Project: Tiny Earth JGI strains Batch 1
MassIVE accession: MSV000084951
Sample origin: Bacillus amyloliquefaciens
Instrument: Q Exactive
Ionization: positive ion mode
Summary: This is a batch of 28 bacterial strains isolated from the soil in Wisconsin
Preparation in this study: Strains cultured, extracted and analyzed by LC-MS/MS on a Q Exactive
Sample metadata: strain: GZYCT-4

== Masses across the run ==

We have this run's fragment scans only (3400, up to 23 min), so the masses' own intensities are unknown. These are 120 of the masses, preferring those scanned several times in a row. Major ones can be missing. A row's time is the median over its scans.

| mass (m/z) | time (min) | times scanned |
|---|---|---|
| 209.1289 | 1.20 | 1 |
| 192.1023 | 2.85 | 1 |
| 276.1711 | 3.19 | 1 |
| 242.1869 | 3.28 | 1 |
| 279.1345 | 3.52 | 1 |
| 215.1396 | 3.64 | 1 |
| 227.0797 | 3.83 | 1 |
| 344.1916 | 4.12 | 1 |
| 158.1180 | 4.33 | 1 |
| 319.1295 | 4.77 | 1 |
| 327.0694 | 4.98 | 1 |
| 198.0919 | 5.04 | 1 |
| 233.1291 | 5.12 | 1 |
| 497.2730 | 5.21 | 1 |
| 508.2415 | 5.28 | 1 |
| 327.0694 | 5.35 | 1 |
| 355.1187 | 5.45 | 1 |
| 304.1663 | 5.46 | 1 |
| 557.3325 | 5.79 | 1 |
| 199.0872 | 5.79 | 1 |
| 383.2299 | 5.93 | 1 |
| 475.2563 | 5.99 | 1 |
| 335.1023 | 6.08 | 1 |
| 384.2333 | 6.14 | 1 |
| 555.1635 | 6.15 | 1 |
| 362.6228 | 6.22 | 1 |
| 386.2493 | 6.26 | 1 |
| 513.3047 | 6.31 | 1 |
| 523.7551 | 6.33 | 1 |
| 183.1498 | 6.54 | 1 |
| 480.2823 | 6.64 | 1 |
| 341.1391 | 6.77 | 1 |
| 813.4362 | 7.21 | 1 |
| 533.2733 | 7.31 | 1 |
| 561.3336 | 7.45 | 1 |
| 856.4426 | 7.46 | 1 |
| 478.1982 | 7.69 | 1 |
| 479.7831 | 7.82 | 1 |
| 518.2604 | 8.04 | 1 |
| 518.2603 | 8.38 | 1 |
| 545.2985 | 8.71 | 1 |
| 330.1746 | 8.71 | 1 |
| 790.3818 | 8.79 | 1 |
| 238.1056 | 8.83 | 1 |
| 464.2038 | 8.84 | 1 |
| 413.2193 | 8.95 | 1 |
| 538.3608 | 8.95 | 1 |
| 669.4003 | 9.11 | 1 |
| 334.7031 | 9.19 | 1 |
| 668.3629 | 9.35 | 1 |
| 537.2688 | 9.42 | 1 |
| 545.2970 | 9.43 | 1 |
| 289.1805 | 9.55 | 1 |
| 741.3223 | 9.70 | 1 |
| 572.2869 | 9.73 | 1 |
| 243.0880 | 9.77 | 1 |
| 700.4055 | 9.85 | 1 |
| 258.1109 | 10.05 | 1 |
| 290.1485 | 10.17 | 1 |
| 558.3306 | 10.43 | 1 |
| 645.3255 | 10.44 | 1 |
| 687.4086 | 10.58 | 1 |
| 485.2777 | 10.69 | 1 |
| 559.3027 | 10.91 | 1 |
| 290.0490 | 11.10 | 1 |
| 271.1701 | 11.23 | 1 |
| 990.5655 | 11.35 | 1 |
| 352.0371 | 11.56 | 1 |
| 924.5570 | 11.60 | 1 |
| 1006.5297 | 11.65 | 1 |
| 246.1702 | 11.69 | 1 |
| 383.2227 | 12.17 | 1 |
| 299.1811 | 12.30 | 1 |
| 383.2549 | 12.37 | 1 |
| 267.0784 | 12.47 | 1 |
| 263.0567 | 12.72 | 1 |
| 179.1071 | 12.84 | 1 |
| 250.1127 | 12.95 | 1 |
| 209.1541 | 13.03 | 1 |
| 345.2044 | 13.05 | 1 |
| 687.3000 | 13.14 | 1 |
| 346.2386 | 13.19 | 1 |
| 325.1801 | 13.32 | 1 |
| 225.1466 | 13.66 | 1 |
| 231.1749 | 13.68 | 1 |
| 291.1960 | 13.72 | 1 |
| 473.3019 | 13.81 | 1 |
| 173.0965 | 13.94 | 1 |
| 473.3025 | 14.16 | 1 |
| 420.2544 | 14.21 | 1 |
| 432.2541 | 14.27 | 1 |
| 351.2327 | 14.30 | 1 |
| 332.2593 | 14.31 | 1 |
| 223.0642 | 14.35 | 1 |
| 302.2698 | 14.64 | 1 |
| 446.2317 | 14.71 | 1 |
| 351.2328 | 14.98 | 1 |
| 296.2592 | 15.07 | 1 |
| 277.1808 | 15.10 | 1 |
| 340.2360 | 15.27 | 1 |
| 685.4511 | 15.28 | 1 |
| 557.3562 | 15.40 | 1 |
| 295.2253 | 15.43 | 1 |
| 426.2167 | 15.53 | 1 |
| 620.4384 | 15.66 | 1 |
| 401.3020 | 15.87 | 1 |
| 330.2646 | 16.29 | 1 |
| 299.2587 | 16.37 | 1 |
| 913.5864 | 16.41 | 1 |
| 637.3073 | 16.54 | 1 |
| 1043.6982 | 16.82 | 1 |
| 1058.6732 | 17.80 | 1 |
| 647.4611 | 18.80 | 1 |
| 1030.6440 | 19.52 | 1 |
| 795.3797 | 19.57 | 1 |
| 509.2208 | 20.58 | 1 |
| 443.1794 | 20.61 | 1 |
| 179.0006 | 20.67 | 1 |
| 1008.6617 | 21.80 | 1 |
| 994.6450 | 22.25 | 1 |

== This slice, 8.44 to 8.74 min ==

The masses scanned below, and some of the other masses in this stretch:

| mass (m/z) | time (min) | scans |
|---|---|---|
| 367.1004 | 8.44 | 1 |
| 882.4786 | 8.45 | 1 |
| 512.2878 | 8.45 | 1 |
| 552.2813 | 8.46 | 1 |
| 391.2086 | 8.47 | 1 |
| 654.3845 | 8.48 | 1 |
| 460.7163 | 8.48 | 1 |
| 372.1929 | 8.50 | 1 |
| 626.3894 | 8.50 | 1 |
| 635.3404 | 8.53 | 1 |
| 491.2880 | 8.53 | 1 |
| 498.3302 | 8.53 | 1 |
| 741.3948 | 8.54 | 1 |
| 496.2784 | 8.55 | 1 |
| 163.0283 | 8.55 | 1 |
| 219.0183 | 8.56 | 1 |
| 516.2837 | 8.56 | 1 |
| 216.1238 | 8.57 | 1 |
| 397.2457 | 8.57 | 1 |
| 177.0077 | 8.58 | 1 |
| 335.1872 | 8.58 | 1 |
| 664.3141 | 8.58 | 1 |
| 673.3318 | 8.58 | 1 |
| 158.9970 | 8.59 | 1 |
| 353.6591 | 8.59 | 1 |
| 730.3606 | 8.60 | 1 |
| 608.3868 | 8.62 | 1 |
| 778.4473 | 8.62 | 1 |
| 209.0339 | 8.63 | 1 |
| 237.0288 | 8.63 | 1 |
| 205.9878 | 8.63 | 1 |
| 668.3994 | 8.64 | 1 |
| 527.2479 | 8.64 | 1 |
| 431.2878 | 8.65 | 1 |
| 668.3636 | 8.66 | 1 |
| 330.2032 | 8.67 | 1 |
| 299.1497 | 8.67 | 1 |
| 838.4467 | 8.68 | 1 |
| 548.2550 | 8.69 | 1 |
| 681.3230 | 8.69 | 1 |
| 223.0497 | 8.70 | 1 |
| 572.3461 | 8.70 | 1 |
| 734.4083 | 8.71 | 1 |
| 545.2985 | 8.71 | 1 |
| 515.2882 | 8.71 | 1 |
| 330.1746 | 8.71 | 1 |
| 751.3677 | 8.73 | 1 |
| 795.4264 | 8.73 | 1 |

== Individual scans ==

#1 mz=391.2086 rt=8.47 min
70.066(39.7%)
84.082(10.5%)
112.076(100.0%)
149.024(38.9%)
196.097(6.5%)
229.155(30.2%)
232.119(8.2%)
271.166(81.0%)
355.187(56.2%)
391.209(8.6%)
Likely formula C17H30N2O8 ([M+H]+, ion C17H31N2O8+).
Peak assignments: 70.066 C4H8N+ | 84.082 C5H10N+ | 112.076 C6H10NO+ | 149.024 C8H5O3+ | 196.097 C10H14NO3+ | 229.155 C11H21N2O3+ | 232.119 C10H18NO5+ | 271.166 C13H23N2O4+ | 355.187 C17H27N2O6+ | 391.209 C17H31N2O8+ precursor

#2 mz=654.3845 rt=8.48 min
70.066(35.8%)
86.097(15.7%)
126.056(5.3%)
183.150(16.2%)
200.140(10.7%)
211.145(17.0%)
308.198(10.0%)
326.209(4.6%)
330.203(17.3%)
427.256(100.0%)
[M+H]+ of C30H51N7O9; a weak lead is CCC(C)C(NC(=O)C(N)CC(N)=O)C(=O)N1CCCC1C(=O)N1CCCC1C(=O)NC(CC(C)C)C(=O)NC(C(=O)O)C(C)O or something close to it. Class: Polypeptides.
Peak assignments: 70.066 C4H8N+ | 86.097 C5H12N+ | 126.056 C6H8NO2+ | 183.150 C10H19N2O+ | 200.140 C9H18N3O2+ | 211.145 C11H19N2O2+ | 308.198 C16H26N3O3+ | 326.209 C16H28N3O4+ | 330.203 C15H28N3O5+ | 427.256 C20H35N4O6+

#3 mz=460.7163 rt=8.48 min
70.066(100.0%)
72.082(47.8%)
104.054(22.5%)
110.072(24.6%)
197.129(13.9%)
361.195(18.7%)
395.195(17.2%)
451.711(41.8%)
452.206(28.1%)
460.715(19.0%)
Fragments with one fitting formula: 110.072 C5H8N3+. No confident formula. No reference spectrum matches.

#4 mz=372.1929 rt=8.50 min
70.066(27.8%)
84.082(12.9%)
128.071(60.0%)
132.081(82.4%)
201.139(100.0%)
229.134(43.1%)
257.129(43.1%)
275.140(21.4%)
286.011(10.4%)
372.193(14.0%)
Likely formula C20H25N3O4 ([M+H]+, ion C20H26N3O4+).
Peak assignments: 70.066 C4H8N+ | 84.082 C5H10N+ | 128.071 C6H10NO2+ | 132.081 C9H10N+ | 201.139 C13H17N2+ | 229.134 C14H17N2O+ | 257.129 C15H17N2O2+ | 275.140 C15H19N2O3+ | 372.193 C20H26N3O4+ precursor
Candidates for C20H25N3O4 [M+H]+, with the chance of each: O=C(O)C1CCCN1C(=O)C(Cc1ccccc1)N1CN2CCCC2C1=O (in silico) (0.10) | not listed (0.90)

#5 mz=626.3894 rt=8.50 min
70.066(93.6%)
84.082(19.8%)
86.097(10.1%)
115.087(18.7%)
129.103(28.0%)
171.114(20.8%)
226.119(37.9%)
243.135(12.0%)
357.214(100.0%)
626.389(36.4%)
Fragments with one fitting formula: 171.114 C8H15N2O2+, 129.103 C6H13N2O+, 115.087 C5H11N2O+, 86.097 C5H12N+, 84.082 C5H10N+. No confident formula. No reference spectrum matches.

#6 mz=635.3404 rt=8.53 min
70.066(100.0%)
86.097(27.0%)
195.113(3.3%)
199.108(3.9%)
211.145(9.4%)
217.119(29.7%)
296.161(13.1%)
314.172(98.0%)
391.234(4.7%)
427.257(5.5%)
Likely formula C30H46N6O9 ([M+H]+, ion C30H47N6O9+).
Peak assignments: 70.066 C4H8N+ | 86.097 C5H12N+ | 211.145 C11H19N2O2+ | 217.119 C9H17N2O4+ | 296.161 C14H22N3O4+ | 314.172 C14H24N3O5+ | 427.257 C20H35N4O6+
Candidates for C30H46N6O9 [M+H]+, with the chance of each: CC(C)CC(NC(=O)C1CCCN1C(=O)C1CCC(=O)N1)C(=O)N1CCCC1C(=O)N1CCCC1C(=O)NC(C(=O)O)C(C)O (in silico) (0.12) | not listed (0.88)

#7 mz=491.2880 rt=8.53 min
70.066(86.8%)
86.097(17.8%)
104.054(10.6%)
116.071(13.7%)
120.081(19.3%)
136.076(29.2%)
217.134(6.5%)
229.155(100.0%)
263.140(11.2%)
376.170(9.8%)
Likely formula C25H38N4O6 ([M+H]+, ion C25H39N4O6+).
Peak assignments: 70.066 C4H8N+ | 86.097 C5H12N+ | 116.071 C5H10NO2+ | 120.081 C8H10N+ | 136.076 C8H10NO+ | 217.134 C13H17N2O+ | 229.155 C11H21N2O3+ | 263.140 C14H19N2O3+
Candidates for C25H38N4O6 [M+H]+, with the chance of each: tyrosyl-l-valyl-l-prolyl-l-leucine, CC(C)CC(NC(=O)C1CCCN1C(=O)C(NC(=O)C(N)Cc1ccc(O)cc1)C(C)C)C(=O)O (0.18) | CCC(C)C(NC(=O)C1CCCN1C(=O)C(NC(=O)C(N)Cc1ccc(O)cc1)C(C)C)C(=O)O (in silico) (0.03) | not listed (0.79)

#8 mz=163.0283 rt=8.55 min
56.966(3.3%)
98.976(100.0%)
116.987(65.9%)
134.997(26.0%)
Reads as inorganic or metal-containing ion.

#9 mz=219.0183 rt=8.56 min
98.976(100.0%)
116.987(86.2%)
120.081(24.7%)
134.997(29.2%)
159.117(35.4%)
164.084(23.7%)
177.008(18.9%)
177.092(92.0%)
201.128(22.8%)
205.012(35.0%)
Mass differences fit C2H2O to 177.008. No confident formula. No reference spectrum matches.

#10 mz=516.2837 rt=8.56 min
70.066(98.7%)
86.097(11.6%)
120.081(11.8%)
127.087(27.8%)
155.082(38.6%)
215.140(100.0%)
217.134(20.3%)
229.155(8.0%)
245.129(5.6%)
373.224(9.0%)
Likely formula C26H37N5O6 ([M+H]+, ion C26H38N5O6+).
Peak assignments: 70.066 C4H8N+ | 86.097 C5H12N+ | 120.081 C8H10N+ | 127.087 C6H11N2O+ | 155.082 C7H11N2O2+ | 215.140 C10H19N2O3+ | 217.134 C13H17N2O+ | 229.155 C11H21N2O3+ | 245.129 C14H17N2O2+ | 373.224 C20H29N4O3+

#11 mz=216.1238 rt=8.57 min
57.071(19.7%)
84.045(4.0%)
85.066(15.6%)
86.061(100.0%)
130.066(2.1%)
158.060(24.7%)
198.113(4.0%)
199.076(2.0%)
Likely formula C10H17NO4 ([M+H]+, ion C10H18NO4+).
Peak assignments: 57.071 C4H9+ | 84.045 C4H6NO+ | 85.066 C5H9O+ | 86.061 C4H8NO+ | 198.113 C10H16NO3+
Candidates for C10H17NO4 [M+H]+, with the chance of each: CC(C)CC(=O)C(=O)NCCCC(=O)O (in silico) (0.09) | CCC(C)C(=O)C(=O)NCCCC(=O)O (in silico) (0.07) | not listed (0.84)

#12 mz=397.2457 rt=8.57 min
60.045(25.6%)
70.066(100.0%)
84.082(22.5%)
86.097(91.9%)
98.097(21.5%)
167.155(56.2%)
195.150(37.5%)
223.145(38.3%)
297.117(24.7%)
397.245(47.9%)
Tentative composition C19H33N4O5+.
Peak assignments: 60.045 C2H6NO+ | 70.066 C4H8N+ | 84.082 C5H10N+ | 86.097 C5H12N+ | 98.097 C6H12N+ | 167.155 C10H19N2+ | 195.150 C11H19N2O+ | 223.145 C12H19N2O2+ | 397.245 C19H33N4O5+ precursor

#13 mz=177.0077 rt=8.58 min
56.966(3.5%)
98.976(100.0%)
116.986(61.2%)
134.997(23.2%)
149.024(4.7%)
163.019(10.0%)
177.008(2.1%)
Probably not a sample metabolite as such: calcium adduct ion, CaC4H9O5+.

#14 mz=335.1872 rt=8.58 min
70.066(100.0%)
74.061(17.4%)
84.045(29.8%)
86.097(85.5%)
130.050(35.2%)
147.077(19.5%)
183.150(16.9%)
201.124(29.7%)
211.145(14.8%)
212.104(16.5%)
Fragments with one fitting formula: 130.050 C5H8NO3+, 86.097 C5H12N+, 84.045 C4H6NO+. No confident formula. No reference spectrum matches.

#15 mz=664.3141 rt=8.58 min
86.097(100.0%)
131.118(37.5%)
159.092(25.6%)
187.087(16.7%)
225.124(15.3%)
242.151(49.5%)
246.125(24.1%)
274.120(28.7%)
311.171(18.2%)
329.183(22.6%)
Likely formula C30H45N7O8S ([M+H]+, ion C30H46N7O8S+).
Peak assignments: 86.097 C5H12N+ | 131.118 C6H15N2O+ | 159.092 C10H11N2+ | 187.087 C11H11N2O+ | 225.124 C11H17N2O3+ | 242.151 C11H20N3O3+ | 246.125 C13H16N3O2+ | 311.171 C13H27O8+ | 329.183 C14H25N4O5+
Candidates for C30H45N7O8S [M+H]+, with the chance of each: CSCCC(NC(=O)C(Cc1c[nH]c2ccccc12)NC(=O)C(CO)NC(=O)C(CCC(N)=O)NC(=O)C(N)CC(C)C)C(=O)O (in silico) (0.21) | not listed (0.79)

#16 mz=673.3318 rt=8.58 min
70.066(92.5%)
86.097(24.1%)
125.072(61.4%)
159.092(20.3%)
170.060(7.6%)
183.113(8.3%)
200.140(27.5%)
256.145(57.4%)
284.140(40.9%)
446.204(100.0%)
Fragments with one fitting formula: 159.092 C10H11N2+, 125.072 C6H9N2O+, 86.097 C5H12N+. No confident formula. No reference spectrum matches.

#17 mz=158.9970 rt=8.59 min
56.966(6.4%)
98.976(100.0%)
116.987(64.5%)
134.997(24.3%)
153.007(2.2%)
Reads as inorganic or metal-containing ion.

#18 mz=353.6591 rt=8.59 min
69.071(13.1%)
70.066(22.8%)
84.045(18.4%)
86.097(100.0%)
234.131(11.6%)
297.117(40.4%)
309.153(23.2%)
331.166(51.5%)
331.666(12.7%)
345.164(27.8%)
Fragments with one fitting formula: 86.097 C5H12N+, 84.045 C4H6NO+. No confident formula. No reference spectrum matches.

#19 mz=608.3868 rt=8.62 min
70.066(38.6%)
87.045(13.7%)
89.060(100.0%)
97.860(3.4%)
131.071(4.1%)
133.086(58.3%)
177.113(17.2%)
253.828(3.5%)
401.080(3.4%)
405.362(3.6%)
Composition C26H58NO14+; not identified further. Class: Organooxygen compounds.
Peak assignments: 87.045 C4H7O2+ | 89.060 C4H9O2+ | 131.071 C6H11O3+ | 133.086 C6H13O3+ | 177.113 C8H17O4+

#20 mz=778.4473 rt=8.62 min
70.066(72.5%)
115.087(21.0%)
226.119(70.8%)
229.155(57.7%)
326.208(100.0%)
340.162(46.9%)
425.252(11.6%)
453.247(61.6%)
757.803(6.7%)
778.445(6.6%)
Likely formula C36H59N9O10 ([M+H]+, ion C36H60N9O10+).
Peak assignments: 70.066 C4H8N+ | 115.087 C5H11N2O+ | 226.119 C10H16N3O3+ | 229.155 C11H21N2O3+ | 326.208 C16H28N3O4+ | 340.162 C13H26NO9+ | 778.445 C36H60N9O10+ precursor

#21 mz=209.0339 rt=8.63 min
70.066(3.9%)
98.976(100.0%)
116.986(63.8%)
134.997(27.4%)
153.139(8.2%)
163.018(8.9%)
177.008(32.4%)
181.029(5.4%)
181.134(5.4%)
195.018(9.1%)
Probably not a sample metabolite as such: calcium adduct ion, CaC5H13O6+.

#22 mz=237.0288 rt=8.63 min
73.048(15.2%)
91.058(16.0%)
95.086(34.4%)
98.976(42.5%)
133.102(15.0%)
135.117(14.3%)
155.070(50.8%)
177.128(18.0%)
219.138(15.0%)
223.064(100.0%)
Reads as siloxane background ion. A better scan would help confirm this.

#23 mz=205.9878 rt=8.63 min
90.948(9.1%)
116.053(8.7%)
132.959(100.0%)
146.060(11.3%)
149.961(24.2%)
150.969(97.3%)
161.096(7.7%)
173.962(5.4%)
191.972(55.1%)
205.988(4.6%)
Reads as inorganic or metal-containing ion.

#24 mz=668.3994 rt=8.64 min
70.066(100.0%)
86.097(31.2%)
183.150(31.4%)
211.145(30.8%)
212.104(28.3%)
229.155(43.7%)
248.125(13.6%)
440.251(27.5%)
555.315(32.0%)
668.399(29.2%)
[M+H]+ of C31H53N7O9; a weak lead is CCC(C)C(N)C(=O)N1CCCC1C(=O)N1CCCC1C(=O)NC(CC(C)C)C(=O)NC(C(=O)NC(CCC(N)=O)C(=O)O)C(C)O or something close to it.
Peak assignments: 70.066 C4H8N+ | 86.097 C5H12N+ | 183.150 C10H19N2O+ | 211.145 C11H19N2O2+ | 212.104 C9H14N3O3+ | 229.155 C11H21N2O3+ | 248.125 C9H18N3O5+ | 440.251 C20H34N5O6+ | 555.315 C25H43N6O8+ | 668.399 C31H54N7O9+ precursor

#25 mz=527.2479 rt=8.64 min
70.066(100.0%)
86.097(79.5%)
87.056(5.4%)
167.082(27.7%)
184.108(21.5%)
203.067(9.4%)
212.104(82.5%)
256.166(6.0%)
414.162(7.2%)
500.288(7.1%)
Likely formula C22H34N6O9 ([M+H]+, ion C22H35N6O9+).
Peak assignments: 70.066 C4H8N+ | 86.097 C5H12N+ | 87.056 C3H7N2O+ | 167.082 C8H11N2O2+ | 184.108 C8H14N3O2+ | 203.067 C7H11N2O5+ | 212.104 C9H14N3O3+ | 256.166 C12H22N3O3+

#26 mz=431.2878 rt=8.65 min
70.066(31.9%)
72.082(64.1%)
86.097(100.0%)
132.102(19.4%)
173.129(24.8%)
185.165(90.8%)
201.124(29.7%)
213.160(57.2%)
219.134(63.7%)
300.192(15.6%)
Likely formula C20H38N4O6 ([M+H]+, ion C20H39N4O6+).
Peak assignments: 70.066 C4H8N+ | 72.082 C4H10N+ | 86.097 C5H12N+ | 132.102 C6H14NO2+ | 173.129 C8H17N2O2+ | 185.165 C10H21N2O+ | 201.124 C9H17N2O3+ | 213.160 C11H21N2O2+ | 219.134 C9H19N2O4+

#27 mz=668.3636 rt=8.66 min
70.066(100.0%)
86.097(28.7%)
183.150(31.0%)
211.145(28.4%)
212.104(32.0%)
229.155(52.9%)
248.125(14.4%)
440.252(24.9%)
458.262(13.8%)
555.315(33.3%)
Likely formula C30H49N7O10 ([M+H]+, ion C30H50N7O10+).
Peak assignments: 70.066 C4H8N+ | 86.097 C5H12N+ | 183.150 C10H19N2O+ | 211.145 C11H19N2O2+ | 212.104 C9H14N3O3+ | 229.155 C11H21N2O3+ | 248.125 C9H18N3O5+ | 458.262 C20H36N5O7+ | 555.315 C25H43N6O8+

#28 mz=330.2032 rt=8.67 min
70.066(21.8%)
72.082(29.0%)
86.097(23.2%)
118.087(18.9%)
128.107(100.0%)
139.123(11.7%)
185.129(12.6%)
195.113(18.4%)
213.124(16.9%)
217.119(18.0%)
Likely formula C15H27N3O5 ([M+H]+, ion C15H28N3O5+).
Peak assignments: 70.066 C4H8N+ | 72.082 C4H10N+ | 86.097 C5H12N+ | 118.087 C5H12NO2+ | 128.107 C7H14NO+ | 139.123 C8H15N2+ | 185.129 C9H17N2O2+ | 195.113 C10H15N2O2+ | 213.124 C10H17N2O3+ | 217.119 C9H17N2O4+

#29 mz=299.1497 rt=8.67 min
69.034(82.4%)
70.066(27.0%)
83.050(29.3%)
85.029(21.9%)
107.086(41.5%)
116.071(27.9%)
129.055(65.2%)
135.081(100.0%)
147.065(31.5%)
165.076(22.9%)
Fragments with one fitting formula: 165.076 C6H13O5+, 135.081 C9H11O+, 129.055 C6H9O3+, 116.071 C5H10NO2+, 107.086 C8H11+, 85.029 C4H5O2+. No confident formula. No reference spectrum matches.

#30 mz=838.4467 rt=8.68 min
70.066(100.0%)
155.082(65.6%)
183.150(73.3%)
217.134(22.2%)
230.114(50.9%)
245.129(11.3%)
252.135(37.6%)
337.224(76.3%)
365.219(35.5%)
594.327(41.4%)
[M+H]+ of C41H59N9O10; a weak lead is CCC(C)C(NC(=O)C1CCCN1C(=O)CNC(=O)C1CCCN1C(=O)C(Cc1ccccc1)NC(=O)C1CCCN1)C(=O)N1CCCC1C(=O)NC(CC(N)=O)C(=O)O or something close to it. Class: Peptidomimetics.
Peak assignments: 70.066 C4H8N+ | 155.082 C7H11N2O2+ | 183.150 C10H19N2O+ | 217.134 C13H17N2O+ | 230.114 C9H16N3O4+ | 245.129 C14H17N2O2+ | 252.135 C12H18N3O3+ | 594.327 C27H44N7O8+
Candidates for C41H59N9O10 [M+H]+, with the chance of each: CCC(C)C(NC(=O)C1CCCN1C(=O)CNC(=O)C1CCCN1C(=O)C(Cc1ccccc1)NC(=O)C1CCCN1)C(=O)N1CCCC1C(=O)NC(CC(N)=O)C(=O)O (0.42) | CC(C)CC(NC(=O)C1CCCN1C(=O)CNC(=O)C1CCCN1C(=O)C(Cc1ccccc1)NC(=O)C1CCCN1)C(=O)N1CCCC1C(=O)NC(CC(N)=O)C(=O)O (in silico) (0.03) | not listed (0.55)

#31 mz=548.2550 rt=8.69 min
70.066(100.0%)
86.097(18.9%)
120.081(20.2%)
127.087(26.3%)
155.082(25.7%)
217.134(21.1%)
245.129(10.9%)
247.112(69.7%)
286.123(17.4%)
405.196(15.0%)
Likely formula C26H37N5O6S ([M+H]+, ion C26H38N5O6S+).
Peak assignments: 70.066 C4H8N+ | 86.097 C5H12N+ | 120.081 C8H10N+ | 127.087 C6H11N2O+ | 155.082 C7H11N2O2+ | 217.134 C13H17N2O+ | 245.129 C14H17N2O2+ | 247.112 C10H19N2O3S+ | 286.123 C12H20N3O3S+ | 405.196 C20H29N4O3S+
Candidates for C26H37N5O6S [M+H]+, with the chance of each: CSCCC(NC(=O)C1CCCN1C(=O)C(Cc1ccccc1)NC(=O)C1CCCN1C(=O)CN)C(=O)O (in silico) (0.22) | not listed (0.78)

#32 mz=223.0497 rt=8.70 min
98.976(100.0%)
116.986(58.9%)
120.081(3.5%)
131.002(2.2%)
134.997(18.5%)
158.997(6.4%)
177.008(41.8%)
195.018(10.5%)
Probably not a sample metabolite as such: calcium adduct ion, CaC6H15O6+.

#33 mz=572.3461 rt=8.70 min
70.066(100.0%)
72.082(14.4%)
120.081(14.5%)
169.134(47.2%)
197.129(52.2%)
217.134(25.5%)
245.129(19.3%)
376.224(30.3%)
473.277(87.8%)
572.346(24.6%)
[M+H]+ of C30H45N5O6; a weak lead is CC(C)CC(NC(=O)C(Cc1ccccc1)NC(=O)C1CCCN1C(=O)C1CCCN1C(=O)C(N)C(C)C)C(=O)O or something close to it.
Peak assignments: 70.066 C4H8N+ | 72.082 C4H10N+ | 120.081 C8H10N+ | 169.134 C9H17N2O+ | 197.129 C10H17N2O2+ | 217.134 C13H17N2O+ | 245.129 C14H17N2O2+ | 376.224 C20H30N3O4+ | 473.277 C25H37N4O5+ | 572.346 C30H46N5O6+ precursor

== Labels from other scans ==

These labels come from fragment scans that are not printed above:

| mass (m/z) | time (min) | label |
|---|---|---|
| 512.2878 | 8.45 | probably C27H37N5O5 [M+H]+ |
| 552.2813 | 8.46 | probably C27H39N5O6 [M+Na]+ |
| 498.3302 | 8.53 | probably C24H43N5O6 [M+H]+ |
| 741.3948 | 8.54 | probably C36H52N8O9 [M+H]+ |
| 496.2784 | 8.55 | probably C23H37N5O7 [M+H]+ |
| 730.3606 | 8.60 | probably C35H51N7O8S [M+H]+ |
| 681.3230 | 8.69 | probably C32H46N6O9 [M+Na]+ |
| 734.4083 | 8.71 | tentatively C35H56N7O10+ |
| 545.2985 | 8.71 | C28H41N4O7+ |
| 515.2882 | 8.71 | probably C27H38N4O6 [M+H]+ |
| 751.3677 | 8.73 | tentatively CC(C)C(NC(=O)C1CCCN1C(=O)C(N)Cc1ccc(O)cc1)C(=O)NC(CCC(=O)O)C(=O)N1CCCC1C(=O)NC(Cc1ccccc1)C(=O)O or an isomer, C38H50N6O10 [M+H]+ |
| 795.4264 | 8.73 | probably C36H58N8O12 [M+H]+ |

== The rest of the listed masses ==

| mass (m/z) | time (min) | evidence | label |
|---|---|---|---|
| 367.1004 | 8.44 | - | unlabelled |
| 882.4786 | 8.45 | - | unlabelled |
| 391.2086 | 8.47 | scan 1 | probably C17H30N2O8 [M+H]+ |
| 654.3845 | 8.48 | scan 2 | tentatively CCC(C)C(NC(=O)C(N)CC(N)=O)C(=O)N1CCCC1C(=O)N1CCCC1C(=O)NC(CC(C)C)C(=O)NC(C(=O)O)C(C)O or an isomer, C30H51N7O9 [M+H]+ |
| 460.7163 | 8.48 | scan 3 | unlabelled |
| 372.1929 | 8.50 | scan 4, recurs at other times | probably C20H25N3O4 [M+H]+ (perhaps background, or a peak's tail) |
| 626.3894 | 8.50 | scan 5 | unlabelled |
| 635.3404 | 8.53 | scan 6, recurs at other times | probably C30H46N6O9 [M+H]+ (perhaps background, or a peak's tail) |
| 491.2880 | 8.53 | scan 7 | probably C25H38N4O6 [M+H]+ |
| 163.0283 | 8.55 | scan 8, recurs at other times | probably an inorganic or metal-containing ion (perhaps background, or a peak's tail) |
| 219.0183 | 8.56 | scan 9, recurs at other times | unlabelled (perhaps background, or a peak's tail) |
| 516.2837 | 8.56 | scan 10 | probably C26H37N5O6 [M+H]+ |
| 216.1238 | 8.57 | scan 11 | probably C10H17NO4 [M+H]+ |
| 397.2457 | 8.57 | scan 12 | tentatively C19H33N4O5+ |
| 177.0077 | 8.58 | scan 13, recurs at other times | probably a calcium adduct ion (perhaps background, or a peak's tail) |
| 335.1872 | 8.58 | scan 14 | unlabelled |
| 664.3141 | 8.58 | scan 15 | probably C30H45N7O8S [M+H]+ |
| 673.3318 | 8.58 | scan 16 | unlabelled |
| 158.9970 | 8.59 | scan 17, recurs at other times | probably an inorganic or metal-containing ion (perhaps background, or a peak's tail) |
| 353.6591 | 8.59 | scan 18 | unlabelled |
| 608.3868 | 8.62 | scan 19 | C26H58NO14+ |
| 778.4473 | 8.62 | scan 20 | probably C36H59N9O10 [M+H]+ |
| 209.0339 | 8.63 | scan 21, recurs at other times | probably a calcium adduct ion (perhaps background, or a peak's tail) |
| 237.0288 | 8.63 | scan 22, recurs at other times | probably a siloxane background ion (perhaps background, or a peak's tail) |
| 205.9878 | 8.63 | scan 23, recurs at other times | probably an inorganic or metal-containing ion (perhaps background, or a peak's tail) |
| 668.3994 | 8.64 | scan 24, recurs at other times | tentatively CCC(C)C(N)C(=O)N1CCCC1C(=O)N1CCCC1C(=O)NC(CC(C)C)C(=O)NC(C(=O)NC(CCC(N)=O)C(=O)O)C(C)O or an isomer, C31H53N7O9 [M+H]+ (perhaps background, or a peak's tail) |
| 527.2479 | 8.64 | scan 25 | probably C22H34N6O9 [M+H]+ |
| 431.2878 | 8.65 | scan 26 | probably C20H38N4O6 [M+H]+ |
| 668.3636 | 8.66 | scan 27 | probably C30H49N7O10 [M+H]+ |
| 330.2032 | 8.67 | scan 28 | probably C15H27N3O5 [M+H]+ |
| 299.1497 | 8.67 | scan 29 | unlabelled |
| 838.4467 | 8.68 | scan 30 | tentatively CCC(C)C(NC(=O)C1CCCN1C(=O)CNC(=O)C1CCCN1C(=O)C(Cc1ccccc1)NC(=O)C1CCCN1)C(=O)N1CCCC1C(=O)NC(CC(N)=O)C(=O)O or an isomer, C41H59N9O10 [M+H]+ |
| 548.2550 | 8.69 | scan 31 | probably C26H37N5O6S [M+H]+ |
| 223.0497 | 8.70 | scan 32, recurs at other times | probably a calcium adduct ion (perhaps background, or a peak's tail) |
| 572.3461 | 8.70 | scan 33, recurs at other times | tentatively CC(C)CC(NC(=O)C(Cc1ccccc1)NC(=O)C1CCCN1C(=O)C1CCCN1C(=O)C(N)C(C)C)C(=O)O or an isomer, C30H45N5O6 [M+H]+ (perhaps background, or a peak's tail) |
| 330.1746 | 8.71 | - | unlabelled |